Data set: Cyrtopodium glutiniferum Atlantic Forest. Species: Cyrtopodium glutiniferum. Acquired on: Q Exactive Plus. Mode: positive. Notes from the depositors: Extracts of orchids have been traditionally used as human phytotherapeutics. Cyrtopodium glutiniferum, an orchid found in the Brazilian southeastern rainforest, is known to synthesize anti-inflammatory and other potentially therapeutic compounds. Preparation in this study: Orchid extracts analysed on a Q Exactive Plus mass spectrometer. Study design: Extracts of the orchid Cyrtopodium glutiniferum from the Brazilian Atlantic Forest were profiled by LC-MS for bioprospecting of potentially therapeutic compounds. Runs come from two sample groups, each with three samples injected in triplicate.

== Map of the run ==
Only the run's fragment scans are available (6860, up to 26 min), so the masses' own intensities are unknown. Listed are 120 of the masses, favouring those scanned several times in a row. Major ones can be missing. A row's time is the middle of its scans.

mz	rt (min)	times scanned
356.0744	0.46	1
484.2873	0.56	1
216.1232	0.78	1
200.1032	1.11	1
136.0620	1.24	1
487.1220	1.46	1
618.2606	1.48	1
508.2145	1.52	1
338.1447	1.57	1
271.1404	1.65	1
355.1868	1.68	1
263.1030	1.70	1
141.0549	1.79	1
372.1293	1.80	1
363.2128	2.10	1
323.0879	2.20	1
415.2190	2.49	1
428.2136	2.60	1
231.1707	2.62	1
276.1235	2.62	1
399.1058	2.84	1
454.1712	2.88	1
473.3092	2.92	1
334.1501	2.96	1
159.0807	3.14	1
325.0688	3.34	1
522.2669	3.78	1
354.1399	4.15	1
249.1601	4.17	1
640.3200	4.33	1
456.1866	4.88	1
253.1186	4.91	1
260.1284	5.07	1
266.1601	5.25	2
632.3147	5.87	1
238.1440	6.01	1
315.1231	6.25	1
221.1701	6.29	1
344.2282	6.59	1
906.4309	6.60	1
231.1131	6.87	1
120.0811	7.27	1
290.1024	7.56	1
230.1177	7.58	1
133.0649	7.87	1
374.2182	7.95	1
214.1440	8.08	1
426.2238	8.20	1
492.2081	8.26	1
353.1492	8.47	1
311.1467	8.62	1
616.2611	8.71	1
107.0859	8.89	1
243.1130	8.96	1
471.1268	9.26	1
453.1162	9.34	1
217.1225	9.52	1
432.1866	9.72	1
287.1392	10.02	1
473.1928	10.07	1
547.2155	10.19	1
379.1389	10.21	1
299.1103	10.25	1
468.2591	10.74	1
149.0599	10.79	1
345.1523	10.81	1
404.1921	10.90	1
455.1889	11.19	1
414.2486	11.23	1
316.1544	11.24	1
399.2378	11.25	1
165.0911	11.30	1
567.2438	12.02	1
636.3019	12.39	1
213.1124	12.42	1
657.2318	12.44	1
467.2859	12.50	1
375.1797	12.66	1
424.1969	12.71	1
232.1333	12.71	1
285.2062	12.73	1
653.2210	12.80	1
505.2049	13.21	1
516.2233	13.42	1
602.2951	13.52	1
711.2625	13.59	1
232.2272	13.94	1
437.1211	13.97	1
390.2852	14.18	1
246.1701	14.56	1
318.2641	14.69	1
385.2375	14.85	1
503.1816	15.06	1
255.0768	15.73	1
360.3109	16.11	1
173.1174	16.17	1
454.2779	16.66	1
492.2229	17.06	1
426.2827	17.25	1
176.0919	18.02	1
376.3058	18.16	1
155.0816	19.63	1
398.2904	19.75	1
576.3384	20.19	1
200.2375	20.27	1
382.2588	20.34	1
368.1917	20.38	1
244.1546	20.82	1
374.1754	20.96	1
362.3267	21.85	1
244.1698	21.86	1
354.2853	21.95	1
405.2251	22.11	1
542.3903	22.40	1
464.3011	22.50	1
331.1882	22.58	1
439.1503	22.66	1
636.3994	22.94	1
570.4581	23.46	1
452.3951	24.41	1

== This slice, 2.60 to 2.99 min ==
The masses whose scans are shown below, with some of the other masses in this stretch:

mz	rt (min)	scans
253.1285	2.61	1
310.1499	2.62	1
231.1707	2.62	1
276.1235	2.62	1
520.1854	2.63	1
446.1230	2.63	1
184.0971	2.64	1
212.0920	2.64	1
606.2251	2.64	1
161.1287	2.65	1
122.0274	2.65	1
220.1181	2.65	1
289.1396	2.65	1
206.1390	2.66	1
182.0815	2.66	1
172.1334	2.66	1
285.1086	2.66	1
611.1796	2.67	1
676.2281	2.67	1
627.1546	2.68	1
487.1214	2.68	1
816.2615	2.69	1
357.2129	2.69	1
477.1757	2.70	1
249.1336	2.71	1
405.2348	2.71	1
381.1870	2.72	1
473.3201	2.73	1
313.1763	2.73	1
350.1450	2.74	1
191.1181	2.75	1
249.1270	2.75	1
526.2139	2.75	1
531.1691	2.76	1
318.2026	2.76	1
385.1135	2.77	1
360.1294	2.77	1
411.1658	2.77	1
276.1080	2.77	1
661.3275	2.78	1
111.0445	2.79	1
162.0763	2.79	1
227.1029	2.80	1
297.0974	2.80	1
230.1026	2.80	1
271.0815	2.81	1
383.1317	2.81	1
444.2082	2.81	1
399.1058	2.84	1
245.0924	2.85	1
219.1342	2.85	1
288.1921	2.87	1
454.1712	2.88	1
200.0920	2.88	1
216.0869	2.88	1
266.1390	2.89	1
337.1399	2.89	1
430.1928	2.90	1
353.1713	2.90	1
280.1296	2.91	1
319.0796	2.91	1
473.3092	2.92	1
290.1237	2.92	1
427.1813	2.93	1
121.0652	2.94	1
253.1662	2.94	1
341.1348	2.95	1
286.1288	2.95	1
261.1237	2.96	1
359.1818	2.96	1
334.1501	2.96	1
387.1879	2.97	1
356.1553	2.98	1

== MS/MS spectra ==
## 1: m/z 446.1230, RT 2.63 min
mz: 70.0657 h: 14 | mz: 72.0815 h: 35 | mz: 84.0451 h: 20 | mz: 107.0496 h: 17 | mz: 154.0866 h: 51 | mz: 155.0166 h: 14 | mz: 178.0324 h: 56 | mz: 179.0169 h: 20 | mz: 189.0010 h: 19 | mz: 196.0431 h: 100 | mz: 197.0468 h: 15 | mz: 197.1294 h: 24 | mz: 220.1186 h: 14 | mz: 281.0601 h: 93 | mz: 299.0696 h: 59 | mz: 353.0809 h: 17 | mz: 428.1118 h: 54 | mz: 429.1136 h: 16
Ion C17H24N3O9S+, likely [M+H]+ of C17H23N3O9S; structure open. Likely class: Carboxylic acids and derivatives.
Peak formulas, by exact mass:
70.0657: C4H8N+
72.0815: C4H10N+
84.0451: C4H6NO+
107.0496: C7H7O+
154.0866: C8H12NO2+
155.0166: C7H7O2S+
178.0324: C9H8NOS+
179.0169: C9H7O2S+
196.0431: C9H10NO2S+
197.1294: C10H17N2O2+
220.1186: C9H18NO5+
281.0601: C12H13N2O4S+
353.0809: C15H17N2O6S+ (loss of C2H7NO3)

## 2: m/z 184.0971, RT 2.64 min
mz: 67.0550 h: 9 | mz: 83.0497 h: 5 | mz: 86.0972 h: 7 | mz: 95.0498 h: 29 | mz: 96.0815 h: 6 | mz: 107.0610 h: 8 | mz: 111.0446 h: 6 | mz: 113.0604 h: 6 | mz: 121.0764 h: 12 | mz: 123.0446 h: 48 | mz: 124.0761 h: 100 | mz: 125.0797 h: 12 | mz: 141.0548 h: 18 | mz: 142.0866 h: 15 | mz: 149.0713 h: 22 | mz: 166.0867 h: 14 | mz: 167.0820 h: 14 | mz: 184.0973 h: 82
Ion formula C9H14NO3+; adduct and structure open.
Peak formulas, by exact mass:
67.0550: C5H7+
83.0497: C5H7O+
86.0972: C5H12N+ (loss of C4H2O3)
95.0498: C6H7O+ (loss of C3H7NO2)
96.0815: C6H10N+ (loss of C3H4O3)
111.0446: C6H7O2+ (loss of C3H7NO)
113.0604: C6H9O2+ (loss of C3H5NO)
123.0446: C7H7O2+ (loss of C2H7NO)
124.0761: C7H10NO+ (loss of C2H4O2)
141.0548: C7H9O3+ (loss of C2H5N)
142.0866: C7H12NO2+ (loss of C2H2O)
166.0867: C9H12NO2+ (loss of H2O)
184.0973: precursor

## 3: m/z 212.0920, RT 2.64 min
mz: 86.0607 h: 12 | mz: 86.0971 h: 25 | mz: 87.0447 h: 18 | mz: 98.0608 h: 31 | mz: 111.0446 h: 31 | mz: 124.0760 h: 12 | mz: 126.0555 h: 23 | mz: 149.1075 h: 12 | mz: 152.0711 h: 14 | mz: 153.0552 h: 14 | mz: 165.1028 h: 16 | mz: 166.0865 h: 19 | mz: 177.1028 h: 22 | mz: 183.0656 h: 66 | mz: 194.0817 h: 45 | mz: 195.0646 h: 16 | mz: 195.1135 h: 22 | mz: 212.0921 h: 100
Ion formula C10H14NO4+; adduct and structure open.
Peak formulas, by exact mass:
86.0607: C4H8NO+
87.0447: C4H7O2+
98.0608: C5H8NO+
111.0446: C6H7O2+
124.0760: C7H10NO+ (loss of C3H4O3)
126.0555: C6H8NO2+ (loss of C4H6O2)
152.0711: C8H10NO2+ (loss of C2H4O2)
153.0552: C8H9O3+ (loss of C2H5NO)
166.0865: C9H12NO2+ (loss of CH2O2)
183.0656: C9H11O4+ (loss of CH3N)
194.0817: C10H12NO3+ (loss of H2O)
212.0921: precursor

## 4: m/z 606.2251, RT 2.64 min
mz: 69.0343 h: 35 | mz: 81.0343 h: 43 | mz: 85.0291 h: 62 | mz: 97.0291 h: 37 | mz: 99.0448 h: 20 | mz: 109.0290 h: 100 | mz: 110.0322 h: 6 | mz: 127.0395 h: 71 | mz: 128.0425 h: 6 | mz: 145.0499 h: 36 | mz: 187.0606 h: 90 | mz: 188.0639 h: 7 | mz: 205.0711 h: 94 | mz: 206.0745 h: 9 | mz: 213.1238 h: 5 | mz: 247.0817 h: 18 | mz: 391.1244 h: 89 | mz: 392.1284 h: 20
Ion C22H40NO18+, likely [M+NH4]+ of C22H36O18; structure open. Likely class: Organooxygen compounds.
Peak formulas, by exact mass:
69.0343: C4H5O+
81.0343: C5H5O+
85.0291: C4H5O2+
97.0291: C5H5O2+
99.0448: C5H7O2+
109.0290: C6H5O2+
127.0395: C6H7O3+
145.0499: C6H9O4+
187.0606: C8H11O5+
205.0711: C8H13O6+
247.0817: C10H15O7+

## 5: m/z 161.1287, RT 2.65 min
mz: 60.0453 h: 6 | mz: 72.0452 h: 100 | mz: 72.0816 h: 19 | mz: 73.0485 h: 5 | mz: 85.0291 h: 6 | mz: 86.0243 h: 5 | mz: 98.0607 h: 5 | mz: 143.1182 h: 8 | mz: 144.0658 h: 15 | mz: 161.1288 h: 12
Ion formula C7H17N2O2+; adduct and structure open. Likely class: Organic carbonic acids and derivatives.
Peak formulas, by exact mass:
60.0453: C2H6NO+
72.0452: C3H6NO+ (loss of C4H11NO)
72.0816: C4H10N+ (loss of C3H7NO2)
85.0291: C4H5O2+
86.0243: C3H4NO2+
98.0607: C5H8NO+
143.1182: C7H15N2O+ (loss of H2O)
161.1288: precursor

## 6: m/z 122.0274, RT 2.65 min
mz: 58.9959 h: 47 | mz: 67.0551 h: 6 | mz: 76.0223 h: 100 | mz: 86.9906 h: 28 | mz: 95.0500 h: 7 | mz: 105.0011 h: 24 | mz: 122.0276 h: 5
[M+H]+, C3H7NO2S, NC(CS)C(=O)O, Cysteine [level 2]. Belongs to Carboxylic acids and derivatives.
Peak formulas, by exact mass:
58.9959: C2H3S+ (loss of CH5NO2)
76.0223: C2H6NS+ (loss of CH2O2)
86.9906: C3H3OS+ (loss of H2O + NH3)
105.0011: C3H5O2S+ (loss of NH3)
122.0276: precursor

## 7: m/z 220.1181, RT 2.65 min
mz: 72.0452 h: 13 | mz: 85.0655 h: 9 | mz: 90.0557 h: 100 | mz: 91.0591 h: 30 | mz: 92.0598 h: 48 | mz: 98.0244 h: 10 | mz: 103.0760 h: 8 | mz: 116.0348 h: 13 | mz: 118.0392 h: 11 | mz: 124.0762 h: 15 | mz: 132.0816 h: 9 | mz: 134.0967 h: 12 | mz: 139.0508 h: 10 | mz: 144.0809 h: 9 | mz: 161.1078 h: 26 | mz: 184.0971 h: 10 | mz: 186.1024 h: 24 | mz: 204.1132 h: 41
Tentatively pantothenic acid, CC(C)(CO)C(O)C(=O)NCCC(=O)O (C9H17NO5, [M+H]+).

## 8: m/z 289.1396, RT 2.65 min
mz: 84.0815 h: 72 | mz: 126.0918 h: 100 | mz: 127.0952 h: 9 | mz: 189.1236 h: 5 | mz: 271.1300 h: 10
Ion C12H21N2O6+, likely [M+H]+ of C12H20N2O6; structure open.
Possible structures for C12H20N2O6 [M+H]+ (probability):
6-acetamido-2-(3-carboxypropanoylamino)hexanoic acid, CC(=O)NCCCCC(NC(=O)CCC(=O)O)C(=O)O (in silico), p=0.15
CC(=O)NC(CCCCNC(=O)CCC(=O)O)C(=O)O (in silico), p=0.05
other, p=0.80
Peak formulas, by exact mass:
84.0815: C5H10N+
126.0918: C7H12NO+
189.1236: C8H17N2O3+
271.1300: C12H19N2O5+ (loss of H2O)

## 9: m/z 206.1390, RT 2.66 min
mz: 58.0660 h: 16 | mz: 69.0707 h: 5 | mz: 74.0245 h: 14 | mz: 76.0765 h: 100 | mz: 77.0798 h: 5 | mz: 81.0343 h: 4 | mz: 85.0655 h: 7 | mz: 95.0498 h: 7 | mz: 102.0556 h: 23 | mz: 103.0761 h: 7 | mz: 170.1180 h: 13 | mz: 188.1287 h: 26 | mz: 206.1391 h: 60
Neutral formula C9H19NO4 ([M+H]+); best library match Dexpanthenol, SMILES CC(C)(CO)C(O)C(=O)NCCCO. Belongs to Fatty Acyls.
Peak formulas, by exact mass:
58.0660: C3H8N+
69.0707: C5H9+
74.0245: C2H4NO2+
76.0765: C3H10NO+
85.0655: C5H9O+
95.0498: C6H7O+
102.0556: C4H8NO2+ (piece *C(=O)NCCCO)
103.0761: C5H11O2+ (piece *C(O)C(C)(C)CO)
170.1180: C9H16NO2+ (loss of 2 H2O)
188.1287: C9H18NO3+ (loss of H2O)
206.1391: precursor

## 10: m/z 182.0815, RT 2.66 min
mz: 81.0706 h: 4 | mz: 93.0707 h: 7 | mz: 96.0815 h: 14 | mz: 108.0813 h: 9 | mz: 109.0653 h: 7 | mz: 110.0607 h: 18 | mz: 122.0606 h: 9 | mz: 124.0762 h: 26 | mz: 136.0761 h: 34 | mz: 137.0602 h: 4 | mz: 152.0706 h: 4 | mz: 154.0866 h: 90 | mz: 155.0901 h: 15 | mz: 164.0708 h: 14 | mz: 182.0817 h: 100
Ion formula C9H12NO3+; adduct and structure open.
Peak formulas, by exact mass:
81.0706: C6H9+
93.0707: C7H9+ (loss of C2H3NO3)
96.0815: C6H10N+ (loss of C3H2O3)
108.0813: C7H10N+ (loss of C2H2O3)
109.0653: C7H9O+ (loss of C2H3NO2)
110.0607: C6H8NO+ (loss of C3H4O2)
122.0606: C7H8NO+ (loss of C2H4O2)
124.0762: C7H10NO+ (loss of C2H2O2)
136.0761: C8H10NO+ (loss of CH2O2)
137.0602: C8H9O2+ (loss of CH3NO)
152.0706: C8H10NO2+ (loss of CH2O)
154.0866: C8H12NO2+ (loss of CO)
164.0708: C9H10NO2+ (loss of H2O)
182.0817: precursor

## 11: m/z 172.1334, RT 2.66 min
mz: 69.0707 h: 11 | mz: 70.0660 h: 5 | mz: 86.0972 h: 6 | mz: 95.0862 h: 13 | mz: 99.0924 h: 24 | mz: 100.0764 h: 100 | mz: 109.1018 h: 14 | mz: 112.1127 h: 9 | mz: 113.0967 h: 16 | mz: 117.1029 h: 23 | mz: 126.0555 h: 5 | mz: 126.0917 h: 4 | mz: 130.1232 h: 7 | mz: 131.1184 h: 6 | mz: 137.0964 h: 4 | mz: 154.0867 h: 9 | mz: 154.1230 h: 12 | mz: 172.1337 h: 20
Ion formula C9H18NO2+; adduct and structure open.
Peak formulas, by exact mass:
69.0707: C5H9+
70.0660: C4H8N+
86.0972: C5H12N+ (loss of C4H6O2)
95.0862: C7H11+ (loss of C2H7NO2)
100.0764: C5H10NO+ (loss of C4H8O)
109.1018: C8H13+ (loss of CH5NO2)
112.1127: C7H14N+ (loss of C2H4O2)
113.0967: C7H13O+ (loss of C2H5NO)
126.0917: C7H12NO+ (loss of C2H6O)
130.1232: C7H16NO+ (loss of C2H2O)
137.0964: C9H13O+ (loss of H2O + NH3)
154.1230: C9H16NO+ (loss of H2O)
172.1337: precursor

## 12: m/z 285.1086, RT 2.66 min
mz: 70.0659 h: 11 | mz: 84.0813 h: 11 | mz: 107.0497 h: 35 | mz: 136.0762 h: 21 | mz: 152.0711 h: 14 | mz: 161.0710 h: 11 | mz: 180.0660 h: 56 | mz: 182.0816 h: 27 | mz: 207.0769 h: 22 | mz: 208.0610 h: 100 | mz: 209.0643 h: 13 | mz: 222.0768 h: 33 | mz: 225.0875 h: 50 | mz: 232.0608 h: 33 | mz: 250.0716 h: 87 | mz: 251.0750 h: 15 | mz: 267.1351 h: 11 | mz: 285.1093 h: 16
Ion formula C12H17N2O6+; adduct and structure open.
Peak formulas, by exact mass:
70.0659: C4H8N+
84.0813: C5H10N+
107.0497: C7H7O+
136.0762: C8H10NO+
152.0711: C8H10NO2+
161.0710: C9H9N2O+
180.0660: C9H10NO3+
182.0816: C9H12NO3+
207.0769: C10H11N2O3+ (loss of C2H6O3)
208.0610: C10H10NO4+ (loss of C2H7NO2)
222.0768: C11H12NO4+ (loss of CH5NO2)
225.0875: C10H13N2O4+ (loss of C2H4O2)
232.0608: C12H10NO4+ (loss of 2 H2O + NH3)
250.0716: C12H12NO5+ (loss of H2O + NH3)
285.1093: precursor

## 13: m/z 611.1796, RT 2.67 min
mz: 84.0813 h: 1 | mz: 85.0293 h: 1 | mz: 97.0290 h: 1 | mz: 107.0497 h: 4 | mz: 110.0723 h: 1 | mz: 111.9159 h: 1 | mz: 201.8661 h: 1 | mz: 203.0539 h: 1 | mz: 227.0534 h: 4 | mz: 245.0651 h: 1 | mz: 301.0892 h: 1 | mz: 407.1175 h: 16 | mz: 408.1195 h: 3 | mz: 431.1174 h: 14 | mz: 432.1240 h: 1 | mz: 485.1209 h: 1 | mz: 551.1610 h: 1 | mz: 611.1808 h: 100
Appears at about the same time as scan 4, and the two masses fit one molecule, C22H36O18, as [M+NH4]+ there and [M+Na]+ here. So this ion is probably C22H36NaO18+.
Peak formulas, by exact mass:
85.0293: C4H5O2+
97.0290: C5H5O2+
107.0497: C7H7O+
203.0539: C6H12NaO6+
227.0534: C8H12NaO6+
245.0651: C8H14NaO7+
407.1175: C14H24NaO12+
431.1174: C16H24NaO12+
551.1610: C20H32NaO16+ (loss of C2H4O2)
611.1808: precursor

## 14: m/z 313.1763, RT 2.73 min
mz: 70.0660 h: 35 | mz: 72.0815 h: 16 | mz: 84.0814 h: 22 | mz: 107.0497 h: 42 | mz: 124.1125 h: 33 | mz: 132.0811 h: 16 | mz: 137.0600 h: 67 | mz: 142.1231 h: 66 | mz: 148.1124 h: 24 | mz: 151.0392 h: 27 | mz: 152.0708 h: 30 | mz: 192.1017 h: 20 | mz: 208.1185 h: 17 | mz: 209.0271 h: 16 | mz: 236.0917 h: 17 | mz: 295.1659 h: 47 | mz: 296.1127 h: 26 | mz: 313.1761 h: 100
Tentative composition C15H25N2O5+. This ion alone may not settle the call.
Peak formulas, by exact mass:
70.0660: C4H8N+
72.0815: C4H10N+
84.0814: C5H10N+
107.0497: C7H7O+
124.1125: C8H14N+
132.0811: C9H10N+
137.0600: C8H9O2+
142.1231: C8H16NO+
148.1124: C10H14N+
151.0392: C8H7O3+
152.0708: C8H10NO2+
208.1185: C8H18NO5+
295.1659: C15H23N2O4+ (loss of H2O)
313.1761: precursor

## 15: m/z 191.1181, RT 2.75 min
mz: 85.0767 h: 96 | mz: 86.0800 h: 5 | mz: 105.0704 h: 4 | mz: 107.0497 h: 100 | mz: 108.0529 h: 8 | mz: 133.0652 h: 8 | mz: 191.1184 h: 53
Ion C11H15N2O+, likely [M+H]+ of C11H14N2O; structure open.
Peak formulas, by exact mass:
85.0767: C4H9N2+
105.0704: C8H9+ (loss of C3H6N2O)
107.0497: C7H7O+ (loss of C4H8N2)
133.0652: C9H9O+ (loss of C2H6N2)
191.1184: precursor

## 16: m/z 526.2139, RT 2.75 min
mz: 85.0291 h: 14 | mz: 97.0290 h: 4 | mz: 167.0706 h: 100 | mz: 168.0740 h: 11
Ion C21H36NO14+, likely [M+NH4]+ of C21H32O14; structure open.
Peak formulas, by exact mass:
85.0291: C4H5O2+
97.0290: C5H5O2+
167.0706: C9H11O3+

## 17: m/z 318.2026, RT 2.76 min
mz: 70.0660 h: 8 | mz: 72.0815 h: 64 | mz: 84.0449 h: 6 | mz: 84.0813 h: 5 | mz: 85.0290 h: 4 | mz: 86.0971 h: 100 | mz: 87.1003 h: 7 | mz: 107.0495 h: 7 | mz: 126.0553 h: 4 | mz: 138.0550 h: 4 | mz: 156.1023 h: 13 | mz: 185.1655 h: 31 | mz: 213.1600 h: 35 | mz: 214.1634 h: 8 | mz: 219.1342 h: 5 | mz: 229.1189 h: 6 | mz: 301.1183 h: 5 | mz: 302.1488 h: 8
Ion C14H28N3O5+, likely [M+H]+ of C14H27N3O5; structure open. Likely class: Polypeptides.
Possible structures for C14H27N3O5 [M+H]+ (probability):
Val-Ile-Ser, CCC(C)C(NC(=O)C(N)C(C)C)C(=O)NC(CO)C(=O)O, p=0.13
Val-Leu-Ser, CC(C)CC(NC(=O)C(N)C(C)C)C(=O)NC(CO)C(=O)O, p=0.06
Ile-Val-Ser, CCC(C)C(N)C(=O)NC(C(=O)NC(CO)C(=O)O)C(C)C, p=0.06
Leu-Val-Ser, CC(C)CC(N)C(=O)NC(C(=O)NC(CO)C(=O)O)C(C)C, p=0.03
other, p=0.72
Peak formulas, by exact mass:
70.0660: C4H8N+
72.0815: C4H10N+
84.0449: C4H6NO+
84.0813: C5H10N+
85.0290: C4H5O2+
86.0971: C5H12N+
107.0495: C7H7O+
126.0553: C6H8NO2+
138.0550: C7H8NO2+
156.1023: C8H14NO2+
185.1655: C10H21N2O+
213.1600: C11H21N2O2+
219.1342: C9H19N2O4+ (loss of C5H9NO)
229.1189: C10H17N2O4+ (loss of C4H11NO)

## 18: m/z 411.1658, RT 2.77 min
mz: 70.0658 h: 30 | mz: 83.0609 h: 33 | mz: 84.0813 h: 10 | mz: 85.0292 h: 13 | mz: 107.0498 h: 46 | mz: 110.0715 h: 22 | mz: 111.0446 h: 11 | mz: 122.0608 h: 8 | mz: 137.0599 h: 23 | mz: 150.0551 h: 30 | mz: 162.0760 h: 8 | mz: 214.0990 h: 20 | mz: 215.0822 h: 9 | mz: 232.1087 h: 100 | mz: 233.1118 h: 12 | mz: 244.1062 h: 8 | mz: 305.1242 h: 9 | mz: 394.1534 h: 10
Fragments with one fitting formula: 122.0608 C7H8NO+, 111.0446 C6H7O2+, 110.0715 C5H8N3+, 107.0498 C7H7O+, 85.0292 C4H5O2+, 84.0813 C5H10N+, 83.0609 C4H7N2+, 70.0658 C4H8N+.

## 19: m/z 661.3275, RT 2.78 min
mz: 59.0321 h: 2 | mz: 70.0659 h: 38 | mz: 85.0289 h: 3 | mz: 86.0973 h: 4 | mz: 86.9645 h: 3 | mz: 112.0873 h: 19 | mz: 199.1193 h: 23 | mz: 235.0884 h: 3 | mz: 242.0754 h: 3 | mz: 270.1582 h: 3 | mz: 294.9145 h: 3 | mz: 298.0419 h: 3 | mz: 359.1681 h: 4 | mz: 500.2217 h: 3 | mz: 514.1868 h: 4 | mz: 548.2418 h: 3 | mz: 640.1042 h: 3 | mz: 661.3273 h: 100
Fragments with one fitting formula: 112.0873 C5H10N3+, 86.0973 C5H12N+, 85.0289 C4H5O2+.

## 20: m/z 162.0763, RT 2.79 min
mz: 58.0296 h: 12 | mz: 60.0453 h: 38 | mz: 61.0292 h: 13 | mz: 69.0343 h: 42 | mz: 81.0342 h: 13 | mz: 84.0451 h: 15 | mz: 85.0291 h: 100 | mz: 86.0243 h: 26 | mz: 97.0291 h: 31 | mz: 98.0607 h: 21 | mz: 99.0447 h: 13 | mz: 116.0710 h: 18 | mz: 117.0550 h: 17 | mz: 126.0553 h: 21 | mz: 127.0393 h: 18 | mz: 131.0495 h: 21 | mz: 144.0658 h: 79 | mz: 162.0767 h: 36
Ion formula C6H12NO4+; adduct and structure open.
Peak formulas, by exact mass:
58.0296: C2H4NO+
60.0453: C2H6NO+
61.0292: C2H5O2+
69.0343: C4H5O+ (loss of C2H7NO3)
81.0342: C5H5O+
84.0451: C4H6NO+ (loss of C2H6O3)
85.0291: C4H5O2+ (loss of C2H7NO2)
86.0243: C3H4NO2+ (loss of C3H8O2)
97.0291: C5H5O2+
98.0607: C5H8NO+ (loss of CH2O2 + H2O)
99.0447: C5H7O2+ (loss of CH5NO2)
116.0710: C5H10NO2+ (loss of CH2O2)
117.0550: C5H9O3+ (loss of CH3NO)
126.0553: C6H8NO2+ (loss of 2 H2O)
127.0393: C6H7O3+ (loss of H2O + NH3)
144.0658: C6H10NO3+ (loss of H2O)
162.0767: precursor

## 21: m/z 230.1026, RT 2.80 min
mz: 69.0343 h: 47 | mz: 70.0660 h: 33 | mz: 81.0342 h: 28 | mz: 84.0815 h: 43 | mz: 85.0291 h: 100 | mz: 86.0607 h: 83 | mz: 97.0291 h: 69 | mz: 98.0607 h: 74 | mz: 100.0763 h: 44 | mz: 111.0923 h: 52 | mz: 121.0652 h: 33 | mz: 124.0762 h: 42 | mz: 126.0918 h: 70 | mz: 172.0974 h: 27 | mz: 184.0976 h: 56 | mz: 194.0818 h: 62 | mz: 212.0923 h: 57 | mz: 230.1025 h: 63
Ion formula C10H16NO5+; adduct and structure open.
Possible structures for C10H17NO6 [M+H-H2O]+ (probability):
Linamarin, CC(C)(C#N)OC1OC(CO)C(O)C(O)C1O, p=0.17
other, p=0.83
Peak formulas, by exact mass:
69.0343: C4H5O+
70.0660: C4H8N+
81.0342: C5H5O+
84.0815: C5H10N+
85.0291: C4H5O2+
86.0607: C4H8NO+
97.0291: C5H5O2+
98.0607: C5H8NO+
100.0763: C5H10NO+
121.0652: C8H9O+
124.0762: C7H10NO+
126.0918: C7H12NO+
172.0974: C8H14NO3+ (loss of C2H2O2)
184.0976: C9H14NO3+ (loss of CH2O2)
194.0818: C10H12NO3+ (loss of 2 H2O)
212.0923: C10H14NO4+ (loss of H2O)
230.1025: precursor

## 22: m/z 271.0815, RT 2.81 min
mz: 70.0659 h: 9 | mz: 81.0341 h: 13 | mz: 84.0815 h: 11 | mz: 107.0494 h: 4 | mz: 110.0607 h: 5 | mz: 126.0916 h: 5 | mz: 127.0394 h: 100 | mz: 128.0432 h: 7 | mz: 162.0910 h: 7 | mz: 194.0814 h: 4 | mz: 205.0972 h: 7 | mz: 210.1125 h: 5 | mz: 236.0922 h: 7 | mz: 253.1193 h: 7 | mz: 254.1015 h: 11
Fragments with one fitting formula: 127.0394 C6H7O3+, 84.0815 C5H10N+, 81.0341 C5H5O+, 70.0659 C4H8N+.

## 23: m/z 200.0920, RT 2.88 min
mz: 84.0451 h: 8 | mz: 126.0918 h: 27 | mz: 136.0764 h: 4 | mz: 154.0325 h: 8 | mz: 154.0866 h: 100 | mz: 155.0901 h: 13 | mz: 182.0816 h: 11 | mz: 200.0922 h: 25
Tentative composition C9H14NO4+.
Peak formulas, by exact mass:
84.0451: C4H6NO+
126.0918: C7H12NO+ (loss of C2H2O3)
136.0764: C8H10NO+ (loss of CH2O2 + H2O)
154.0866: C8H12NO2+ (loss of CH2O2)
182.0816: C9H12NO3+ (loss of H2O)
200.0922: precursor

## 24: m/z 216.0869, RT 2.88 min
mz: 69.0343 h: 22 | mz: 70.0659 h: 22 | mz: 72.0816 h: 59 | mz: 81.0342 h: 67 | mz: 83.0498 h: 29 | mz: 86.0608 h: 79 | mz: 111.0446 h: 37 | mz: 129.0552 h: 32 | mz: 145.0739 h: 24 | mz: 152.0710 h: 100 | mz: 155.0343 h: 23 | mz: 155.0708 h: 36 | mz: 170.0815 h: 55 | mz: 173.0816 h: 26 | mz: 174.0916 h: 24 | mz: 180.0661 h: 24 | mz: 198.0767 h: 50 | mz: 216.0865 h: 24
Ion formula C9H14NO5+; adduct and structure open.
Peak formulas, by exact mass:
69.0343: C4H5O+
70.0659: C4H8N+
72.0816: C4H10N+
81.0342: C5H5O+
83.0498: C5H7O+
86.0608: C4H8NO+
111.0446: C6H7O2+
129.0552: C6H9O3+ (loss of C3H5NO2)
152.0710: C8H10NO2+ (loss of CH2O2 + H2O)
155.0343: C7H7O4+ (loss of C2H7NO)
155.0708: C8H11O3+ (loss of CH3NO2)
170.0815: C8H12NO3+ (loss of CH2O2)
173.0816: C8H13O4+ (loss of HNCO)
180.0661: C9H10NO3+ (loss of 2 H2O)
198.0767: C9H12NO4+ (loss of H2O)
216.0865: precursor

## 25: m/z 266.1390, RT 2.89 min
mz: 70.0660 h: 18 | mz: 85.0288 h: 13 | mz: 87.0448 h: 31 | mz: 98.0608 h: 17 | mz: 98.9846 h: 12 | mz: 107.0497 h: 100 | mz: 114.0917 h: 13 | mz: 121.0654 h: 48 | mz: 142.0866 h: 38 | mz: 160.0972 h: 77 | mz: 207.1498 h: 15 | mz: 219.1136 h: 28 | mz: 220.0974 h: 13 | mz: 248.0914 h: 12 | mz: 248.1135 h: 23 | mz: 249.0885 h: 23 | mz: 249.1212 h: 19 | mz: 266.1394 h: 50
Ion formula C14H20NO4+; adduct and structure open.
Peak formulas, by exact mass:
70.0660: C4H8N+
85.0288: C4H5O2+
87.0448: C4H7O2+
98.0608: C5H8NO+
107.0497: C7H7O+
114.0917: C6H12NO+
121.0654: C8H9O+
142.0866: C7H12NO2+
160.0972: C7H14NO3+
220.0974: C12H14NO3+ (loss of C2H6O)
266.1394: precursor

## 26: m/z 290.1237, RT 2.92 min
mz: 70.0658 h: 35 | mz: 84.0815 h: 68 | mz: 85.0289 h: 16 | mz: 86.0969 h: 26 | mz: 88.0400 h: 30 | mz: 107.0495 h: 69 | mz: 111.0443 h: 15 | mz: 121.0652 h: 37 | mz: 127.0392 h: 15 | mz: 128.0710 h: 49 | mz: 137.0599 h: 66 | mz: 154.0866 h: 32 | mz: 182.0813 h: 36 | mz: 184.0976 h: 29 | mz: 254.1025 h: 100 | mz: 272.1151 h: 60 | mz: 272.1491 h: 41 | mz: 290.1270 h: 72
Tentative formulas, best first: C12H20NO7+, score 0.95. Assuming C12H20NO7+: fragments: 254.1025 C12H16NO5+, 184.0976 C9H14NO3+, 182.0813 C9H12NO3+, 154.0866 C8H12NO2+, 137.0599 C8H9O2+, 128.0710 C6H10NO2+, 127.0392 C6H7O3+, 121.0652 C8H9O+, 111.0443 C6H7O2+, 107.0495 C7H7O+, 88.0400 C3H6NO2+, 86.0969 C5H12N+, 85.0289 C4H5O2+, 84.0815 C5H10N+, 70.0658 C4H8N+. Neutral losses: H2O to 272.1151, 2 H2O to 254.1025, C6H10O5 to 128.0710.

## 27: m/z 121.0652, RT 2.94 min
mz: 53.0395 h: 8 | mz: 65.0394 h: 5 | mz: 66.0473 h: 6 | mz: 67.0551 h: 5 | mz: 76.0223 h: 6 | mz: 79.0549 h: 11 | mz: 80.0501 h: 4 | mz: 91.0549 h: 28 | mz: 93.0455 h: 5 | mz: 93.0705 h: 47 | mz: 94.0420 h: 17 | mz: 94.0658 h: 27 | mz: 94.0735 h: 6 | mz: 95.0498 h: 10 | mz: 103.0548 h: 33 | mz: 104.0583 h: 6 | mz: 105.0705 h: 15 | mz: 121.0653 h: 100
Ion formula C8H9O+; adduct and structure open.
Peak formulas, by exact mass:
53.0395: C4H5+ (loss of C4H4O)
65.0394: C5H5+ (loss of C3H4O)
67.0551: C5H7+ (loss of C3H2O)
79.0549: C6H7+ (loss of C2H2O)
91.0549: C7H7+ (loss of CH2O)
93.0705: C7H9+ (loss of CO)
94.0420: C6H6O+•
95.0498: C6H7O+ (loss of C2H2)
103.0548: C8H7+ (loss of H2O)
121.0653: precursor

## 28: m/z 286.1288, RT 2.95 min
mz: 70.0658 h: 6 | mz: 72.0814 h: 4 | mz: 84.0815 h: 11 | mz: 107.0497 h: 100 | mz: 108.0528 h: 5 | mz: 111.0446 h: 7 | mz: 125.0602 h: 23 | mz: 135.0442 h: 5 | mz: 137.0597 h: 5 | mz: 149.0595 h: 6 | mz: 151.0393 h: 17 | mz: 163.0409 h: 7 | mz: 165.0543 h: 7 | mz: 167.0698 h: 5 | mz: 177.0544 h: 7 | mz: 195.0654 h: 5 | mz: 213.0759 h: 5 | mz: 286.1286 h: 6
Ion C13H20NO6+, likely [M+H]+ of C13H19NO6; structure open.
Possible structures for C13H19NO6 [M+H]+ (probability):
NCc1ccccc1OC1OC(CO)C(O)C(O)C1O, p=0.25
other, p=0.75
Peak formulas, by exact mass:
70.0658: C4H8N+
72.0814: C4H10N+
84.0815: C5H10N+
107.0497: C7H7O+
111.0446: C6H7O2+
125.0602: C7H9O2+
135.0442: C8H7O2+
137.0597: C8H9O2+
149.0595: C9H9O2+
151.0393: C8H7O3+
177.0544: C10H9O3+
195.0654: C10H11O4+ (loss of C3H9NO2)
213.0759: C10H13O5+ (loss of C3H7NO)
286.1286: precursor

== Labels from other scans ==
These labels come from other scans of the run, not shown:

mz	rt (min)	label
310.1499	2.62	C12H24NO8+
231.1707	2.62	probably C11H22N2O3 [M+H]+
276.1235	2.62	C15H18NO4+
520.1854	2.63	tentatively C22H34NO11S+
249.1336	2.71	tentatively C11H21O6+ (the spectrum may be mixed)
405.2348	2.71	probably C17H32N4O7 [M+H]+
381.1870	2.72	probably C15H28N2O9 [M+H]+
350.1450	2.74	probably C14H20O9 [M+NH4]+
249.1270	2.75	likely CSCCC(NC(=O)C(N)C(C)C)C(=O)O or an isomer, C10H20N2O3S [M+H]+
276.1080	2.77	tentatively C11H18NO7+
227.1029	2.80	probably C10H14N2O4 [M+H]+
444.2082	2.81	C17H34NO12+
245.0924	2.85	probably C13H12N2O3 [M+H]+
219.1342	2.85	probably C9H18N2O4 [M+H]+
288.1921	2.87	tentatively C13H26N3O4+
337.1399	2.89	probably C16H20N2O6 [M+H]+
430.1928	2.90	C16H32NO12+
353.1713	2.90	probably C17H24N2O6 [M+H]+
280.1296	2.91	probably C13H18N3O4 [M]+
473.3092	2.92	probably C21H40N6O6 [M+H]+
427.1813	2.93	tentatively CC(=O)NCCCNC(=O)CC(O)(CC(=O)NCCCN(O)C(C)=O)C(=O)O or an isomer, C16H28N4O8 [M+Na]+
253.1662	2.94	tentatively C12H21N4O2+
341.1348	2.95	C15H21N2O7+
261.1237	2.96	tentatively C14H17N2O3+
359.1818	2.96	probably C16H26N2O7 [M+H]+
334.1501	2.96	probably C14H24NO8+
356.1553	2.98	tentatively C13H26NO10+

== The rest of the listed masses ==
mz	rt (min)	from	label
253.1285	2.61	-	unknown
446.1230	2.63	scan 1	probably C17H23N3O9S [M+H]+
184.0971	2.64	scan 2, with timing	probably [M+H-2H2O]+ of the molecule that gives 220.1181 (tentatively pantothenic acid)
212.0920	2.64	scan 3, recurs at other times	C10H14NO4+ (perhaps background, or a peak's tail)
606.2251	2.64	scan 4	probably C22H36O18 [M+NH4]+
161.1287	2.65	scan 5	C7H17N2O2+
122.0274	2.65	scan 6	putatively Cysteine, C3H7NO2S [M+H]+
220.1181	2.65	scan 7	tentatively pantothenic acid, C9H17NO5 [M+H]+
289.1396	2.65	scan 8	probably C12H20N2O6 [M+H]+
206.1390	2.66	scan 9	putatively Dexpanthenol, C9H19NO4 [M+H]+
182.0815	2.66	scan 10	C9H12NO3+
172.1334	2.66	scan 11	C9H18NO2+
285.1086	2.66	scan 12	C12H17N2O6+
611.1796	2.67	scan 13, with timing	probably [M+Na]+ of the molecule that gives 606.2251 (C22H36O18)
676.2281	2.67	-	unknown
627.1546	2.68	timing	probably [M+K]+ of the molecule that gives 606.2251 (C22H36O18)
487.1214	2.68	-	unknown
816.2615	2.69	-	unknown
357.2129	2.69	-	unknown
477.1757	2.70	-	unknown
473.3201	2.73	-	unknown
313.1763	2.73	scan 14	tentatively C15H25N2O5+
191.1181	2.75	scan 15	probably C11H14N2O [M+H]+
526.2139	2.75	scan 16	probably C21H32O14 [M+NH4]+
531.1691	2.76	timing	probably [M+Na]+ of the molecule that gives 526.2139 (C21H32O14)
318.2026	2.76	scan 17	probably C14H27N3O5 [M+H]+
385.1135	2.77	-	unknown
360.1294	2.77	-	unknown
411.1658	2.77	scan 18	unknown
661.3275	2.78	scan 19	unknown
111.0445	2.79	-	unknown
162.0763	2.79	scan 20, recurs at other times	C6H12NO4+ (perhaps background, or a peak's tail)
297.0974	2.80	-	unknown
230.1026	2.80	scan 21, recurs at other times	C10H16NO5+ (perhaps background, or a peak's tail)
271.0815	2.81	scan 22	unknown
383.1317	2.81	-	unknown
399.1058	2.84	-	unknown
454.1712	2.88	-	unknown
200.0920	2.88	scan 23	tentatively C9H14NO4+
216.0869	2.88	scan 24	C9H14NO5+
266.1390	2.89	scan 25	C14H20NO4+
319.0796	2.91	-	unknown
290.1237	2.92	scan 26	unknown
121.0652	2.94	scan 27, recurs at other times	C8H9O+ (perhaps background, or a peak's tail)
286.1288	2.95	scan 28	probably C13H19NO6 [M+H]+
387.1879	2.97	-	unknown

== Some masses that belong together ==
- At 2.64 min, 3 masses probably come from one molecule, C22H36O18: 606.2251 [M+NH4]+, 611.1796 [M+Na]+ and 627.1546 [M+K]+.
- At 2.65 min, 2 masses probably come from one molecule, tentatively pantothenic acid (C9H17NO5): 220.1181 [M+H]+ and 184.0971 [M+H-2H2O]+.
- At 2.75 min, 2 masses probably come from one molecule, C21H32O14: 526.2139 [M+NH4]+ and 531.1691 [M+Na]+.